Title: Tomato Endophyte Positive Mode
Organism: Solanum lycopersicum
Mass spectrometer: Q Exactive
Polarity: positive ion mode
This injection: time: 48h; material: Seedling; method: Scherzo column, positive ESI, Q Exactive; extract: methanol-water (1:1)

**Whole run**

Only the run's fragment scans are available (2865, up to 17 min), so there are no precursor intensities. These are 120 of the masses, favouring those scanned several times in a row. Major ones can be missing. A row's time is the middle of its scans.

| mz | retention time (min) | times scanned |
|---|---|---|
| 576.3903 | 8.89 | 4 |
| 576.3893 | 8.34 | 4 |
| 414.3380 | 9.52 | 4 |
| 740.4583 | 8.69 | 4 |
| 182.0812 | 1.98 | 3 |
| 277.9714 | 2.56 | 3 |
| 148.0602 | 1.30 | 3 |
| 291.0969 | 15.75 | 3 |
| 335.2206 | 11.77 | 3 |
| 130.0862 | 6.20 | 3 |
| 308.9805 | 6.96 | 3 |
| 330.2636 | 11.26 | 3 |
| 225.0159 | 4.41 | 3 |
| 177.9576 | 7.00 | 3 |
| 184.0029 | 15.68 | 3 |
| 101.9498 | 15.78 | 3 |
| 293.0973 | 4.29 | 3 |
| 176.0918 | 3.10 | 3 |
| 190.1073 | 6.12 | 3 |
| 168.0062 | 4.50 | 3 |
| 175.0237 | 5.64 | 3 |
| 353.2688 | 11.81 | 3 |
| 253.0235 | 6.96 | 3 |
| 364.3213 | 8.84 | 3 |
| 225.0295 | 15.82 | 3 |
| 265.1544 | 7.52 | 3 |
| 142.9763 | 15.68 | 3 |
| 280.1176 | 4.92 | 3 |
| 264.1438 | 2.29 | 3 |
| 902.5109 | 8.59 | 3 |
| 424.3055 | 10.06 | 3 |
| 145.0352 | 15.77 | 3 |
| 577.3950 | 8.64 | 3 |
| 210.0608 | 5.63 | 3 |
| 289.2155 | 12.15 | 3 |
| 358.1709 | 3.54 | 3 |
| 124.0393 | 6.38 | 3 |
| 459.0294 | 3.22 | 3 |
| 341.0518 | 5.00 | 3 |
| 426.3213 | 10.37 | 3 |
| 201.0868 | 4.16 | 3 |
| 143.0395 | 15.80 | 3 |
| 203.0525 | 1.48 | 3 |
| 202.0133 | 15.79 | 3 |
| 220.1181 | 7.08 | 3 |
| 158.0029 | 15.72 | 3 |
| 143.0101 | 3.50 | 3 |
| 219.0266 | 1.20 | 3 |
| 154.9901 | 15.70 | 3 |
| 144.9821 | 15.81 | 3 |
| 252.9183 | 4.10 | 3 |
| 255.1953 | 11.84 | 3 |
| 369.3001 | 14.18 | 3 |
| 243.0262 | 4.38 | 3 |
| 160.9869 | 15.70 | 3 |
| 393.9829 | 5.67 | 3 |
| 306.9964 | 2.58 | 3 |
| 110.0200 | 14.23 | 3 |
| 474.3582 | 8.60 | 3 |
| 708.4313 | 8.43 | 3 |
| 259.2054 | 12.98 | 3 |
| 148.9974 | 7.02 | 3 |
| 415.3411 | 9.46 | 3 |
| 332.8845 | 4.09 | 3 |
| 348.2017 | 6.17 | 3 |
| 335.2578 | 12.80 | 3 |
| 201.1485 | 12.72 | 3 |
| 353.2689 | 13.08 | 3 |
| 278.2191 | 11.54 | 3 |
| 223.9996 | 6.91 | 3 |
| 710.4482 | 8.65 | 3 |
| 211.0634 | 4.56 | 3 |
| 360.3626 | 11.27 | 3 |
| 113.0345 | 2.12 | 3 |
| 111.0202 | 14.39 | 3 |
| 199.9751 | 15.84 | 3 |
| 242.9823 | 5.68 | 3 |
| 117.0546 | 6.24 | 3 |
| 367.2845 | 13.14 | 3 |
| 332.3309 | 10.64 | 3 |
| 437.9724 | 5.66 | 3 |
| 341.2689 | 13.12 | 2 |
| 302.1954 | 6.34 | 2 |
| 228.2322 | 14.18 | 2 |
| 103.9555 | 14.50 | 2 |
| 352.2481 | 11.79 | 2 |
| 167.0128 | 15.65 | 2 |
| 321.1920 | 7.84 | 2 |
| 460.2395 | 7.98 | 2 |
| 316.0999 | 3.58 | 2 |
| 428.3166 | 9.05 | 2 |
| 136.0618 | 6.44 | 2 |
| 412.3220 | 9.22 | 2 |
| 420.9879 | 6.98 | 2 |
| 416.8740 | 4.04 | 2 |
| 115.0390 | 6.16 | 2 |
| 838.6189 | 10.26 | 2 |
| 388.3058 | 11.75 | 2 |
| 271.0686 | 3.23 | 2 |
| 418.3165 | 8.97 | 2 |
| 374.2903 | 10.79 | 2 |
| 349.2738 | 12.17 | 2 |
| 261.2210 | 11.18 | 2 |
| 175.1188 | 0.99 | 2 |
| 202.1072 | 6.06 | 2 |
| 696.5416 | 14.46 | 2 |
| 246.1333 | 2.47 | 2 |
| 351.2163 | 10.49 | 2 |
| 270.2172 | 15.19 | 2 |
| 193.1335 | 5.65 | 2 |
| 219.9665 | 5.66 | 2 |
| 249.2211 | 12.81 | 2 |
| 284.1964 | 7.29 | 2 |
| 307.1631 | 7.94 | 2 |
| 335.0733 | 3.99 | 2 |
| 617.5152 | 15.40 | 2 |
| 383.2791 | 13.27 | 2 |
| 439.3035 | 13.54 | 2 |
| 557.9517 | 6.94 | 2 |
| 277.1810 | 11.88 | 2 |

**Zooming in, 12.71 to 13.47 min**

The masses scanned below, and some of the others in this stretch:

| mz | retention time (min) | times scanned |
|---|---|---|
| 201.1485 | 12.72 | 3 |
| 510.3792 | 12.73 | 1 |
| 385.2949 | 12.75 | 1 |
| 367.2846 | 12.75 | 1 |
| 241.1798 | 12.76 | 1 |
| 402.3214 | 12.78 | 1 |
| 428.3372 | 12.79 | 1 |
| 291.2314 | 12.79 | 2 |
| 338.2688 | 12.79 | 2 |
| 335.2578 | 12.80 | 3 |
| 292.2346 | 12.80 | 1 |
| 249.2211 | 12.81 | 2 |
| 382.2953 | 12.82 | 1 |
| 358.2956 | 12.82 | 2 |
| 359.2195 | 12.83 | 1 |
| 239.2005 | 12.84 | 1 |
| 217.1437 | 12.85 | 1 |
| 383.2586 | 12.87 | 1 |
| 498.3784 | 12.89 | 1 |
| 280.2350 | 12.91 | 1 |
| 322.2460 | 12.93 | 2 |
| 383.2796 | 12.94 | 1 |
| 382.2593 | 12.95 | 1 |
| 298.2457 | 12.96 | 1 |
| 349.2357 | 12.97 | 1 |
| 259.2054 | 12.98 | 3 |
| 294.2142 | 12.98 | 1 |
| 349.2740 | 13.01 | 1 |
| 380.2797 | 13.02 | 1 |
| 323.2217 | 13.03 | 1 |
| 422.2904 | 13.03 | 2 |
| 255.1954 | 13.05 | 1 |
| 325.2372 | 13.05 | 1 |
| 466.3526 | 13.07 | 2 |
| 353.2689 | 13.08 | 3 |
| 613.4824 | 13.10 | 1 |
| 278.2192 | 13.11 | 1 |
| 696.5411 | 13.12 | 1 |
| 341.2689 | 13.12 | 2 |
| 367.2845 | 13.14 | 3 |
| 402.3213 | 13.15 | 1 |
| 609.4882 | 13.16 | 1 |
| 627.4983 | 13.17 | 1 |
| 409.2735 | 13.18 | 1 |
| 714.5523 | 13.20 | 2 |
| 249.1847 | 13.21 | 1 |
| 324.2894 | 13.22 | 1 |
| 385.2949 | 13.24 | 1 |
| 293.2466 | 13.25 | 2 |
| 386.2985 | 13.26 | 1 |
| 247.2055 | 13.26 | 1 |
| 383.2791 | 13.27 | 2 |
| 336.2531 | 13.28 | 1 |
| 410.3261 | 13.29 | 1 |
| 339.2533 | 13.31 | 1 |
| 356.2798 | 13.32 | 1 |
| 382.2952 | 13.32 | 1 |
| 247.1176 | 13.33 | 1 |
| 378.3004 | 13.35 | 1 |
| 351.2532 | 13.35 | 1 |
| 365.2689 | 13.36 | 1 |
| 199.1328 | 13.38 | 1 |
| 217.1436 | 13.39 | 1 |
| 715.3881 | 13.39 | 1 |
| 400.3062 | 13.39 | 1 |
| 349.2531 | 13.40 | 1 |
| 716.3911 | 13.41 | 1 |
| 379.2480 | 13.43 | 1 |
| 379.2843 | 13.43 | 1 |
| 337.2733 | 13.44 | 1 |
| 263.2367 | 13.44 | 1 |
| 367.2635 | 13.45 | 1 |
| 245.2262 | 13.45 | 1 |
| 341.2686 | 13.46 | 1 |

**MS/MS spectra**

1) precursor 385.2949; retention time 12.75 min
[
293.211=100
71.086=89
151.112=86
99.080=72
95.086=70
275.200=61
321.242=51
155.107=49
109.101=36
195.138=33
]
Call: Best ion formula, uncertain: C22H41O5+. Estimated probability 0.54.
Peaks:
71.086 = C5H11+
95.086 = C7H11+
99.080 = C6H11O+
109.101 = C8H13+
151.112 = C10H15O+
155.107 = C9H15O2+
195.138 = C12H19O2+ loss of C10H22O3
321.242 = C20H33O3+

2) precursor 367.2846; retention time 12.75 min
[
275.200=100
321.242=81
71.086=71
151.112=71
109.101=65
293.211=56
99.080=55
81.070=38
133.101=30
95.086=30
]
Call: Best ion formula, uncertain: C22H39O4+. Estimated probability 0.50.
Peaks:
71.086 = C5H11+
81.070 = C6H9+
95.086 = C7H11+
99.080 = C6H11O+
109.101 = C8H13+
133.101 = C10H13+
151.112 = C10H15O+
293.211 = C18H29O3+ loss of C4H10O
321.242 = C20H33O3+ loss of C2H6O

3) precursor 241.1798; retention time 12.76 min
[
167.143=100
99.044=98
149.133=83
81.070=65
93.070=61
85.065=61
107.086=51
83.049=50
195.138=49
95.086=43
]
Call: Tentatively the lipid FA 12:2;O ethyl ester (C14H24O3, [M+H]+). Estimated probability 0.56.
Peaks:
81.070 = C6H9+ loss of C8H16O3
83.049 = C5H7O+ loss of C9H18O2
85.065 = C5H9O+ loss of C9H16O2
93.070 = C7H9+ loss of C7H16O3
95.086 = C7H11+ loss of C7H14O3
99.044 = C5H7O2+ loss of C9H18O
107.086 = C8H11+ loss of C6H14O3
149.133 = C11H17+ loss of C3H8O3
167.143 = C11H19O+ loss of C3H6O2
195.138 = C12H19O2+ loss of C2H6O

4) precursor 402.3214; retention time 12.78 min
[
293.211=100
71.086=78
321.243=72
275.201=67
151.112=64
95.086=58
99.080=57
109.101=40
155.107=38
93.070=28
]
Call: Best ion formula, uncertain: C22H44NO5+. Estimated probability 0.54.
Peaks:
71.086 = C5H11+
93.070 = C7H9+
95.086 = C7H11+
99.080 = C6H11O+
109.101 = C8H13+
151.112 = C10H15O+
155.107 = C9H15O2+
321.243 = C20H33O3+

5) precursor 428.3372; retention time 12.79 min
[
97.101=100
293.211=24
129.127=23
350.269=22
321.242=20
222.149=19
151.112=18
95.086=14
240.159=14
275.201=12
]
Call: Best ion formula, uncertain: C24H46NO5+. Another ion of the same compound would help confirm this. Estimated probability 0.56.
Peaks:
95.086 = C7H11+
97.101 = C7H13+
129.127 = C8H17O+
151.112 = C10H15O+
222.149 = C13H20NO2+
240.159 = C13H22NO3+ loss of C11H24O2
350.269 = C21H36NO3+

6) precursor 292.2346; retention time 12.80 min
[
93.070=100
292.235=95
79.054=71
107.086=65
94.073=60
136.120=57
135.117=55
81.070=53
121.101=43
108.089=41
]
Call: Composition C19H31O2+; not identified further. The selected precursor is its M+1 isotope peak. Estimated probability 0.97.

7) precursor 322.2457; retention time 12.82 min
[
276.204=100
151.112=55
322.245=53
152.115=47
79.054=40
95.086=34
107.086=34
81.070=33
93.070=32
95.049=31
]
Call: Ion C20H33O3+, likely [M+H]+ of C20H32O3; structure open. The selected precursor is its M+1 isotope peak. Estimated probability 0.80.

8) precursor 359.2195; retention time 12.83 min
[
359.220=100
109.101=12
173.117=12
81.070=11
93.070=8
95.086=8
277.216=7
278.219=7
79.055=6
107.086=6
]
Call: Ion C20H32NaO4+, likely [M+Na]+ of C20H32O4; structure open. A better scan would help confirm this. Estimated probability 0.87.
Peaks:
79.055 = C6H7+
81.070 = C6H9+
93.070 = C7H9+
95.086 = C7H11+
107.086 = C8H11+
109.101 = C8H13+
173.117 = C9H17O3+ loss of C11H15NaO
277.216 = C18H29O2+ loss of C2H3NaO2
359.220 = C20H32NaO4+ precursor

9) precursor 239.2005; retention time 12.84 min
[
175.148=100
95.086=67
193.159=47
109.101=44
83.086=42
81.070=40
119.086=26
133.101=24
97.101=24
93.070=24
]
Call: Tentatively the lipid FA 13:2 ethyl ester (C15H26O2, [M+H]+). Estimated probability 0.56.
Peaks:
81.070 = C6H9+ loss of C9H18O2
83.086 = C6H11+ loss of C9H16O2
93.070 = C7H9+ loss of C8H18O2
95.086 = C7H11+ loss of C8H16O2
97.101 = C7H13+ loss of C8H14O2
109.101 = C8H13+ loss of C7H14O2
119.086 = C9H11+
175.148 = C13H19+
193.159 = C13H21O+ loss of C2H6O

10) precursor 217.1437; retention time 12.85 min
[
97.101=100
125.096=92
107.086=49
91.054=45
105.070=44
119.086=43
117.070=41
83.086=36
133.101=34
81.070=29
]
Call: Tentatively the lipid MG 8:0;O (C11H22O5, [M+H-H2O]+). Estimated probability 0.68.
Peaks:
81.070 = C6H9+ loss of C5H12O4
83.086 = C6H11+ loss of C5H10O4
91.054 = C7H7+
97.101 = C7H13+ loss of C4H8O4
105.070 = C8H9+
107.086 = C8H11+
117.070 = C9H9+
119.086 = C9H11+
125.096 = C8H13O+ loss of C3H8O3
133.101 = C10H13+

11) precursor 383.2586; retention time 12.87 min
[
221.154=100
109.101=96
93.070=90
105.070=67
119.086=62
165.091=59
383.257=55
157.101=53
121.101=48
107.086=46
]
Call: Ion C25H35O3+, likely [M+H]+ of C25H34O3; structure open. Estimated probability 0.74.
Peaks:
93.070 = C7H9+
105.070 = C8H9+
107.086 = C8H11+
109.101 = C8H13+
119.086 = C9H11+
121.101 = C9H13+
157.101 = C12H13+
165.091 = C10H13O2+
221.154 = C14H21O2+ loss of C11H14O
383.257 = C25H35O3+ precursor
Possible structures for C25H34O3 [M+H]+ (probability):
0.25 5,6-epoxy-3-hydroxy-5,6-dihydro-12'-apo-beta-caroten-12'-al, CC(C=O)=CC=CC=C(C)C=CC=C(C)C=CC12OC1(C)CC(O)CC2(C)C
0.04 CC(C=O)=CC=CC=C(C)C=CC=C(C)C=C=C1C(C)(C)CC(O)CC1(C)O
0.03 CC(C=CC=C(C)C=CC1=C(C)C(=O)C(O)CC1(C)C)=CC=CC=C(C)CO (in silico)
0.68 something else

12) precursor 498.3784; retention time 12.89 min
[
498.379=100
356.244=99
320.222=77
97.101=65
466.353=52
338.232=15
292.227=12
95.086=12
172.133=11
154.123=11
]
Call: Best ion formula, uncertain: C28H52NO6+. Estimated probability 0.54.
Peaks:
95.086 = C7H11+
97.101 = C7H13+
154.123 = C9H16NO+
172.133 = C9H18NO2+
292.227 = C18H30NO2+
338.232 = C19H32NO4+ loss of C9H20O2
356.244 = C19H34NO5+ loss of C9H18O
466.353 = C27H48NO5+ loss of CH4O
498.379 = C28H52NO6+ precursor

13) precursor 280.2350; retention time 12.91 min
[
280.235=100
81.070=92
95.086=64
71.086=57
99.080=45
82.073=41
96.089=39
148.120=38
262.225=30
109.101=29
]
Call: Composition C18H31O2+; not identified further. The selected precursor is its M+1 isotope peak. Estimated probability 0.98.

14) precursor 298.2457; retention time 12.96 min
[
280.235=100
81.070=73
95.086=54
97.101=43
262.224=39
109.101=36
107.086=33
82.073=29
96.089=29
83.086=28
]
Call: Composition C18H33O3+; not identified further. The selected precursor is its M+1 isotope peak.

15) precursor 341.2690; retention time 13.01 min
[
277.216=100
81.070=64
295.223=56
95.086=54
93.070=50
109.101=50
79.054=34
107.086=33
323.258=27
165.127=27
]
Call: Tentatively the lipid FA 18:2;O2 ethyl ester (C20H36O4, [M+H]+). Estimated probability 0.52.
Peaks:
79.054 = C6H7+
81.070 = C6H9+
93.070 = C7H9+
95.086 = C7H11+
107.086 = C8H11+
109.101 = C8H13+
165.127 = C11H17O+ loss of C9H20O3
277.216 = C18H29O2+
323.258 = C20H35O3+ loss of H2O

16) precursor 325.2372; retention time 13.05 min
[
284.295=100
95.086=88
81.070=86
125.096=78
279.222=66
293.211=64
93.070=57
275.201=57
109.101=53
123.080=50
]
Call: Ion C19H33O4+, likely [M+H]+ of C19H32O4; structure open. Estimated probability 0.95.
Peaks:
81.070 = C6H9+
93.070 = C7H9+
95.086 = C7H11+
109.101 = C8H13+
123.080 = C8H11O+
125.096 = C8H13O+
275.201 = C18H27O2+
293.211 = C18H29O3+ loss of CH4O

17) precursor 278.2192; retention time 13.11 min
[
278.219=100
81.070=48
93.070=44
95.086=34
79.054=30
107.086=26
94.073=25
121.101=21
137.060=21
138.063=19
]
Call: Composition C18H29O2+; not identified further. Estimated probability 0.98. Likely class: Fatty Acyls. The selected precursor is its M+1 isotope peak.

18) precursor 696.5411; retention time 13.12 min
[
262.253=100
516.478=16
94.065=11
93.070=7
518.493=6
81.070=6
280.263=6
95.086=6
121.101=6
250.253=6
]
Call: Tentatively the lipid HexCer 34:3;O2 (C40H73NO8, [M+H]+). Estimated probability 0.56.
Peaks:
81.070 = C6H9+
93.070 = C7H9+
94.065 = C6H8N+
95.086 = C7H11+
121.101 = C9H13+
250.253 = C17H32N+
262.253 = C18H32N+
280.263 = C18H34NO+
516.478 = C34H62NO2+ loss of C6H12O6
518.493 = C34H64NO2+ loss of C6H10O6

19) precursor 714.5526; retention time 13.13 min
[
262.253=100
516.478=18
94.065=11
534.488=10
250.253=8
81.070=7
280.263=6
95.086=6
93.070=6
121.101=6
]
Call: Tentatively the lipid HexCer 34:2;O3 (C40H75NO9, [M+H]+). Estimated probability 0.62.
Peaks:
81.070 = C6H9+
93.070 = C7H9+
94.065 = C6H8N+
95.086 = C7H11+
121.101 = C9H13+
250.253 = C17H32N+
262.253 = C18H32N+
280.263 = C18H34NO+
516.478 = C34H62NO2+ loss of C6H14O7
534.488 = C34H64NO3+ loss of C6H12O6

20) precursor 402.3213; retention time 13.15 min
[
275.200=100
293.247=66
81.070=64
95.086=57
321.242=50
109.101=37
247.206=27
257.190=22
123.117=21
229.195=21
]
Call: Ion C22H44NO5+, likely [M+NH4]+ of C22H40O5; structure open. Estimated probability 0.74.
Peaks:
81.070 = C6H9+
95.086 = C7H11+
109.101 = C8H13+
123.117 = C9H15+
293.247 = C19H33O2+
321.242 = C20H33O3+

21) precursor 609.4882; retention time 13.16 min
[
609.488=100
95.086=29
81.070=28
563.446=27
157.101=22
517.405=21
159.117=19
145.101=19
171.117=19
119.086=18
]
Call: Best ion formula, uncertain: C40H65O4+. A better scan would help confirm this. Estimated probability 0.75.
Peaks:
81.070 = C6H9+
95.086 = C7H11+
119.086 = C9H11+
145.101 = C11H13+
157.101 = C12H13+
159.117 = C12H15+
171.117 = C13H15+
563.446 = C38H59O3+ loss of C2H6O
609.488 = C40H65O4+ precursor

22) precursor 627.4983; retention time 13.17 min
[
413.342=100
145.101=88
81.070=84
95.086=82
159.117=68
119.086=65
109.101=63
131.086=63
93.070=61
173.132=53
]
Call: Best ion formula, uncertain: C40H67O5+.
Peaks:
81.070 = C6H9+
93.070 = C7H9+
95.086 = C7H11+
109.101 = C8H13+
119.086 = C9H11+
131.086 = C10H11+
145.101 = C11H13+
159.117 = C12H15+
173.132 = C13H17+
413.342 = C28H45O2+

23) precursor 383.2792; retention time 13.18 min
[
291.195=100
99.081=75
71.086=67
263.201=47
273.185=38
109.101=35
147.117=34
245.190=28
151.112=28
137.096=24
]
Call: Composition C22H39O5+; not identified further. Estimated probability 0.99.
Peaks:
71.086 = C5H11+
99.081 = C6H11O+
109.101 = C8H13+
137.096 = C9H13O+
147.117 = C11H15+
151.112 = C10H15O+
263.201 = C17H27O2+ loss of C5H12O3

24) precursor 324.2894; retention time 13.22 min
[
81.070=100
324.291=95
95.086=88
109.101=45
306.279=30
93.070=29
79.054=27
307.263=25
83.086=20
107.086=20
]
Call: Ion C20H38NO2+, likely [M+H]+ of C20H37NO2; structure open. Estimated probability 0.97.
Peaks:
79.054 = C6H7+
81.070 = C6H9+
83.086 = C6H11+
93.070 = C7H9+
95.086 = C7H11+
107.086 = C8H11+
109.101 = C8H13+
306.279 = C20H36NO+ loss of H2O
307.263 = C20H35O2+ loss of NH3
324.291 = C20H38NO2+ precursor

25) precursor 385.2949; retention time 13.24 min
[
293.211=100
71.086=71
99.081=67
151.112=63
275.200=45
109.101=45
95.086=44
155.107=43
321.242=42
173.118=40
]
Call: Best ion formula, uncertain: C22H41O5+. Estimated probability 0.54.
Peaks:
71.086 = C5H11+
95.086 = C7H11+
99.081 = C6H11O+
109.101 = C8H13+
151.112 = C10H15O+
155.107 = C9H15O2+
173.118 = C9H17O3+
321.242 = C20H33O3+

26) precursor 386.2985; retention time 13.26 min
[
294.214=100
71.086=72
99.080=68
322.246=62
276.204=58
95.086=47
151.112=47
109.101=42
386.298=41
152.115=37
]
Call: Low-mass fragments fit 151.112 C10H15O+, 109.101 C8H13+, 99.080 C6H11O+, 95.086 C7H11+, 71.086 C5H11+. No confident formula. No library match.

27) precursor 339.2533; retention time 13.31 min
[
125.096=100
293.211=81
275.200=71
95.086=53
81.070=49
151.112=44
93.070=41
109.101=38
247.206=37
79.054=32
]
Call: Tentatively the lipid FA 18:3;O2 ethyl ester (C20H34O4, [M+H]+). Estimated probability 0.50.
Peaks:
79.054 = C6H7+
81.070 = C6H9+
93.070 = C7H9+
95.086 = C7H11+
109.101 = C8H13+
125.096 = C8H13O+
151.112 = C10H15O+ loss of C10H20O3
247.206 = C17H27O+ loss of C3H8O3
275.200 = C18H27O2+
293.211 = C18H29O3+ loss of C2H6O

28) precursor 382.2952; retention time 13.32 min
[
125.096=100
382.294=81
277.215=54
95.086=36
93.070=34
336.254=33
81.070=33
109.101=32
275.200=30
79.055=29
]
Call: Best ion formula, uncertain: C22H40NO4+. Estimated probability 0.50.
Peaks:
79.055 = C6H7+
81.070 = C6H9+
93.070 = C7H9+
95.086 = C7H11+
109.101 = C8H13+
125.096 = C8H13O+
277.215 = C18H29O2+ loss of C4H11NO2
336.254 = C20H34NO3+ loss of C2H6O
382.294 = C22H40NO4+ precursor

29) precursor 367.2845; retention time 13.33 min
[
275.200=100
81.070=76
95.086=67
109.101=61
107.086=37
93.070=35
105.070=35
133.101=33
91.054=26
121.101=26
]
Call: Elutes with scan 20, and the two masses fit one molecule, C22H40O5, as [M+NH4]+ there and [M+H-H2O]+ here. That would make the ion C22H39O4+.
Peaks:
81.070 = C6H9+
91.054 = C7H7+
93.070 = C7H9+
95.086 = C7H11+
105.070 = C8H9+
107.086 = C8H11+
109.101 = C8H13+
121.101 = C9H13+
133.101 = C10H13+

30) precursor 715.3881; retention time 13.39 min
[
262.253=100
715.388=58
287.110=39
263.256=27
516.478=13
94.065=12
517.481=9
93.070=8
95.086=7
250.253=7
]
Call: Best ion formula, uncertain: C34H60NaO14+. Some main peaks are unassigned, so the spectrum may be mixed.

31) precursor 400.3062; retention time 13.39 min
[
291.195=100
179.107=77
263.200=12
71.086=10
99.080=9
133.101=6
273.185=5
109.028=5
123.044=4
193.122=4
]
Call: Composition C22H42NO5+; not identified further. Another ion of the same compound would help confirm this. Some main peaks are unassigned, so the spectrum may be mixed.

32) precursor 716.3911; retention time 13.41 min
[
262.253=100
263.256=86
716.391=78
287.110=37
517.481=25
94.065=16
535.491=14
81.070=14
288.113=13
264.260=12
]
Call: Best ion formula, uncertain: C34H60NaO14+. The selected precursor is its M+1 isotope peak.

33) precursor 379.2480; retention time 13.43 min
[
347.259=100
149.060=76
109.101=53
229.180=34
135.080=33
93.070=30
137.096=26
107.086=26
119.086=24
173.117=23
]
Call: Ion C22H35O5+, likely [M+H]+ of C22H34O5; structure open. Estimated probability 0.71.
Peaks:
93.070 = C7H9+
107.086 = C8H11+
109.101 = C8H13+
119.086 = C9H11+
135.080 = C9H11O+
137.096 = C9H13O+
149.060 = C9H9O2+
173.117 = C9H17O3+
229.180 = C13H25O3+ loss of C9H10O2

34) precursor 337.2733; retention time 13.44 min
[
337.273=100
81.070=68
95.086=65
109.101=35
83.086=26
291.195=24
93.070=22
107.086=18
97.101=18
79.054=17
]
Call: Tentatively the lipid MG 18:2 (C21H38O4, [M+H-H2O]+). Estimated probability 0.58.
Peaks:
79.054 = C6H7+
81.070 = C6H9+
83.086 = C6H11+
93.070 = C7H9+
95.086 = C7H11+
97.101 = C7H13+
107.086 = C8H11+
109.101 = C8H13+
337.273 = C21H37O3+ precursor

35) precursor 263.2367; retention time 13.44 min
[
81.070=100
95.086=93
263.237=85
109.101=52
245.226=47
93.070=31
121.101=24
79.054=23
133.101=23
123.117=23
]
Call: Composition C18H31O+; not identified further. Estimated probability 1.00.
Peaks:
79.054 = C6H7+ loss of C12H24O
81.070 = C6H9+ loss of C12H22O
93.070 = C7H9+ loss of C11H22O
95.086 = C7H11+ loss of C11H20O
109.101 = C8H13+ loss of C10H18O
121.101 = C9H13+ loss of C9H18O
123.117 = C9H15+ loss of C9H16O
133.101 = C10H13+ loss of C8H18O
245.226 = C18H29+ loss of H2O
263.237 = C18H31O+ precursor

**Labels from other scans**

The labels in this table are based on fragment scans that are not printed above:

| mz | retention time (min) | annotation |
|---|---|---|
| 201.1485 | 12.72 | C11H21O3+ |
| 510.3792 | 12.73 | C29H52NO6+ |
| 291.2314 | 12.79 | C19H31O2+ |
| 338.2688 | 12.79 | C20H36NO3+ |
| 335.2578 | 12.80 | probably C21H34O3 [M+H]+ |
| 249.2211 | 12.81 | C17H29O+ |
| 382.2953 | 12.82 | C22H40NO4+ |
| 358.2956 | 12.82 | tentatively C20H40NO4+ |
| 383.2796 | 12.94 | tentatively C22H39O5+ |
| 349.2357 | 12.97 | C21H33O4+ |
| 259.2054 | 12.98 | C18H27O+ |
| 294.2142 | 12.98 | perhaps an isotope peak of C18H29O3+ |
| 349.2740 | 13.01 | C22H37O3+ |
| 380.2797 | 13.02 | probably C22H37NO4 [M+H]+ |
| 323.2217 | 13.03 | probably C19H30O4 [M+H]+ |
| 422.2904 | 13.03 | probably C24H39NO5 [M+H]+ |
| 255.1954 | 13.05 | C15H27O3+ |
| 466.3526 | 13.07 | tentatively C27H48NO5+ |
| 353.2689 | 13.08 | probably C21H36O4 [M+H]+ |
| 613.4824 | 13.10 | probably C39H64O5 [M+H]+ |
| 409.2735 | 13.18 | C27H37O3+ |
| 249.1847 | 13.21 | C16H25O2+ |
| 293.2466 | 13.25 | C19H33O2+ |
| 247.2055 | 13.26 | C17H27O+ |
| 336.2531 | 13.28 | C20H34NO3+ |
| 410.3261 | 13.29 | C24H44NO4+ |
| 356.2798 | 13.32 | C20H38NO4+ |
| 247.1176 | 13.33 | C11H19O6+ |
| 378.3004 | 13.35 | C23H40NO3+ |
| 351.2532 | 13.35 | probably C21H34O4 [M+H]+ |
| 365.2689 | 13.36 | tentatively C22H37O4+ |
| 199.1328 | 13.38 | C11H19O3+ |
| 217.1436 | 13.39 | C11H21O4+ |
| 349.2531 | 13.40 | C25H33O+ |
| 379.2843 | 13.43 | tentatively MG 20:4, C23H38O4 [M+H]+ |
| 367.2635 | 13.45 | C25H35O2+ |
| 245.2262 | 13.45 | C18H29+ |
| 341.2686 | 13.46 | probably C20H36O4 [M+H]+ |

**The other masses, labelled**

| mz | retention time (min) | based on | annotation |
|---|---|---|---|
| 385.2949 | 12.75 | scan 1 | tentatively C22H41O5+ |
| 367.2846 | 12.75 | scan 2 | tentatively C22H39O4+ |
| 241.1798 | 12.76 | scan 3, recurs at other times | tentatively FA 12:2;O ethyl ester, C14H24O3 [M+H]+ (perhaps background, or a peak's tail) |
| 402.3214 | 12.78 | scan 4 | tentatively C22H44NO5+ |
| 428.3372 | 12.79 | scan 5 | tentatively C24H46NO5+ |
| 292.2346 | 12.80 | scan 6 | perhaps an isotope peak of C19H31O2+ |
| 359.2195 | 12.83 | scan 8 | probably C20H32O4 [M+Na]+ |
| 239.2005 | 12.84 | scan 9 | tentatively FA 13:2 ethyl ester, C15H26O2 [M+H]+ |
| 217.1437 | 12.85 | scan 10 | tentatively MG 8:0;O, C11H22O5 [M+H-H2O]+ |
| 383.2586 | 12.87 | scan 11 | probably C25H34O3 [M+H]+ |
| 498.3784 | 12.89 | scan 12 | tentatively C28H52NO6+ |
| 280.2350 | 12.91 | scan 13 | perhaps an isotope peak of C18H31O2+ |
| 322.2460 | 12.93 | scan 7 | perhaps an isotope peak of C20H33O3+ |
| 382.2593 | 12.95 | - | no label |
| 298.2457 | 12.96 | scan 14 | perhaps an isotope peak of C18H33O3+ |
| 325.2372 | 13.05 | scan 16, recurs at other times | probably C19H32O4 [M+H]+ (perhaps background, or a peak's tail) |
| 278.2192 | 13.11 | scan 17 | perhaps an isotope peak of C18H29O2+ |
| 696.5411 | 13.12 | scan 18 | tentatively HexCer 34:3;O2, C40H73NO8 [M+H]+ |
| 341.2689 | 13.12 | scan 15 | tentatively FA 18:2;O2 ethyl ester, C20H36O4 [M+H]+ |
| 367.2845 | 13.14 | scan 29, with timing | probably [M+H-H2O]+ of the molecule that gives 402.3213 (C22H40O5) |
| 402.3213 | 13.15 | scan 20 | probably C22H40O5 [M+NH4]+ |
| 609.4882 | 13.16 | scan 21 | tentatively C40H65O4+ |
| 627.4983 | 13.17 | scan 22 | tentatively C40H67O5+ |
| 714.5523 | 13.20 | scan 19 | tentatively HexCer 34:2;O3, C40H75NO9 [M+H]+ |
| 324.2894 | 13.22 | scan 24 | probably C20H37NO2 [M+H]+ |
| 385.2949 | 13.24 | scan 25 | tentatively C22H41O5+ |
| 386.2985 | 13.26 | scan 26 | no label |
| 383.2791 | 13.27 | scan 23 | C22H39O5+ |
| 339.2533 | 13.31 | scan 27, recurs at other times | tentatively FA 18:3;O2 ethyl ester, C20H34O4 [M+H]+ (perhaps background, or a peak's tail) |
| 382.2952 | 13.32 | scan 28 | tentatively C22H40NO4+ |
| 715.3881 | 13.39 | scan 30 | tentatively C34H60NaO14+ (the spectrum may be mixed) |
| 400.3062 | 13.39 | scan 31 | probably C22H42NO5+ (the spectrum may be mixed) |
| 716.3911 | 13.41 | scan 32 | perhaps an isotope peak of C34H60NaO14+ |
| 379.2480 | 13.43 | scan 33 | probably C22H34O5 [M+H]+ |
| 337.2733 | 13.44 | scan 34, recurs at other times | tentatively MG 18:2, C21H38O4 [M+H-H2O]+ (perhaps background, or a peak's tail) |
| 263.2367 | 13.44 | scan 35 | C18H31O+ |

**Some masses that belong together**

- At 13.15 min, 2 masses probably come from one molecule, C22H40O5: 402.3213 [M+NH4]+ and 367.2845 [M+H-H2O]+.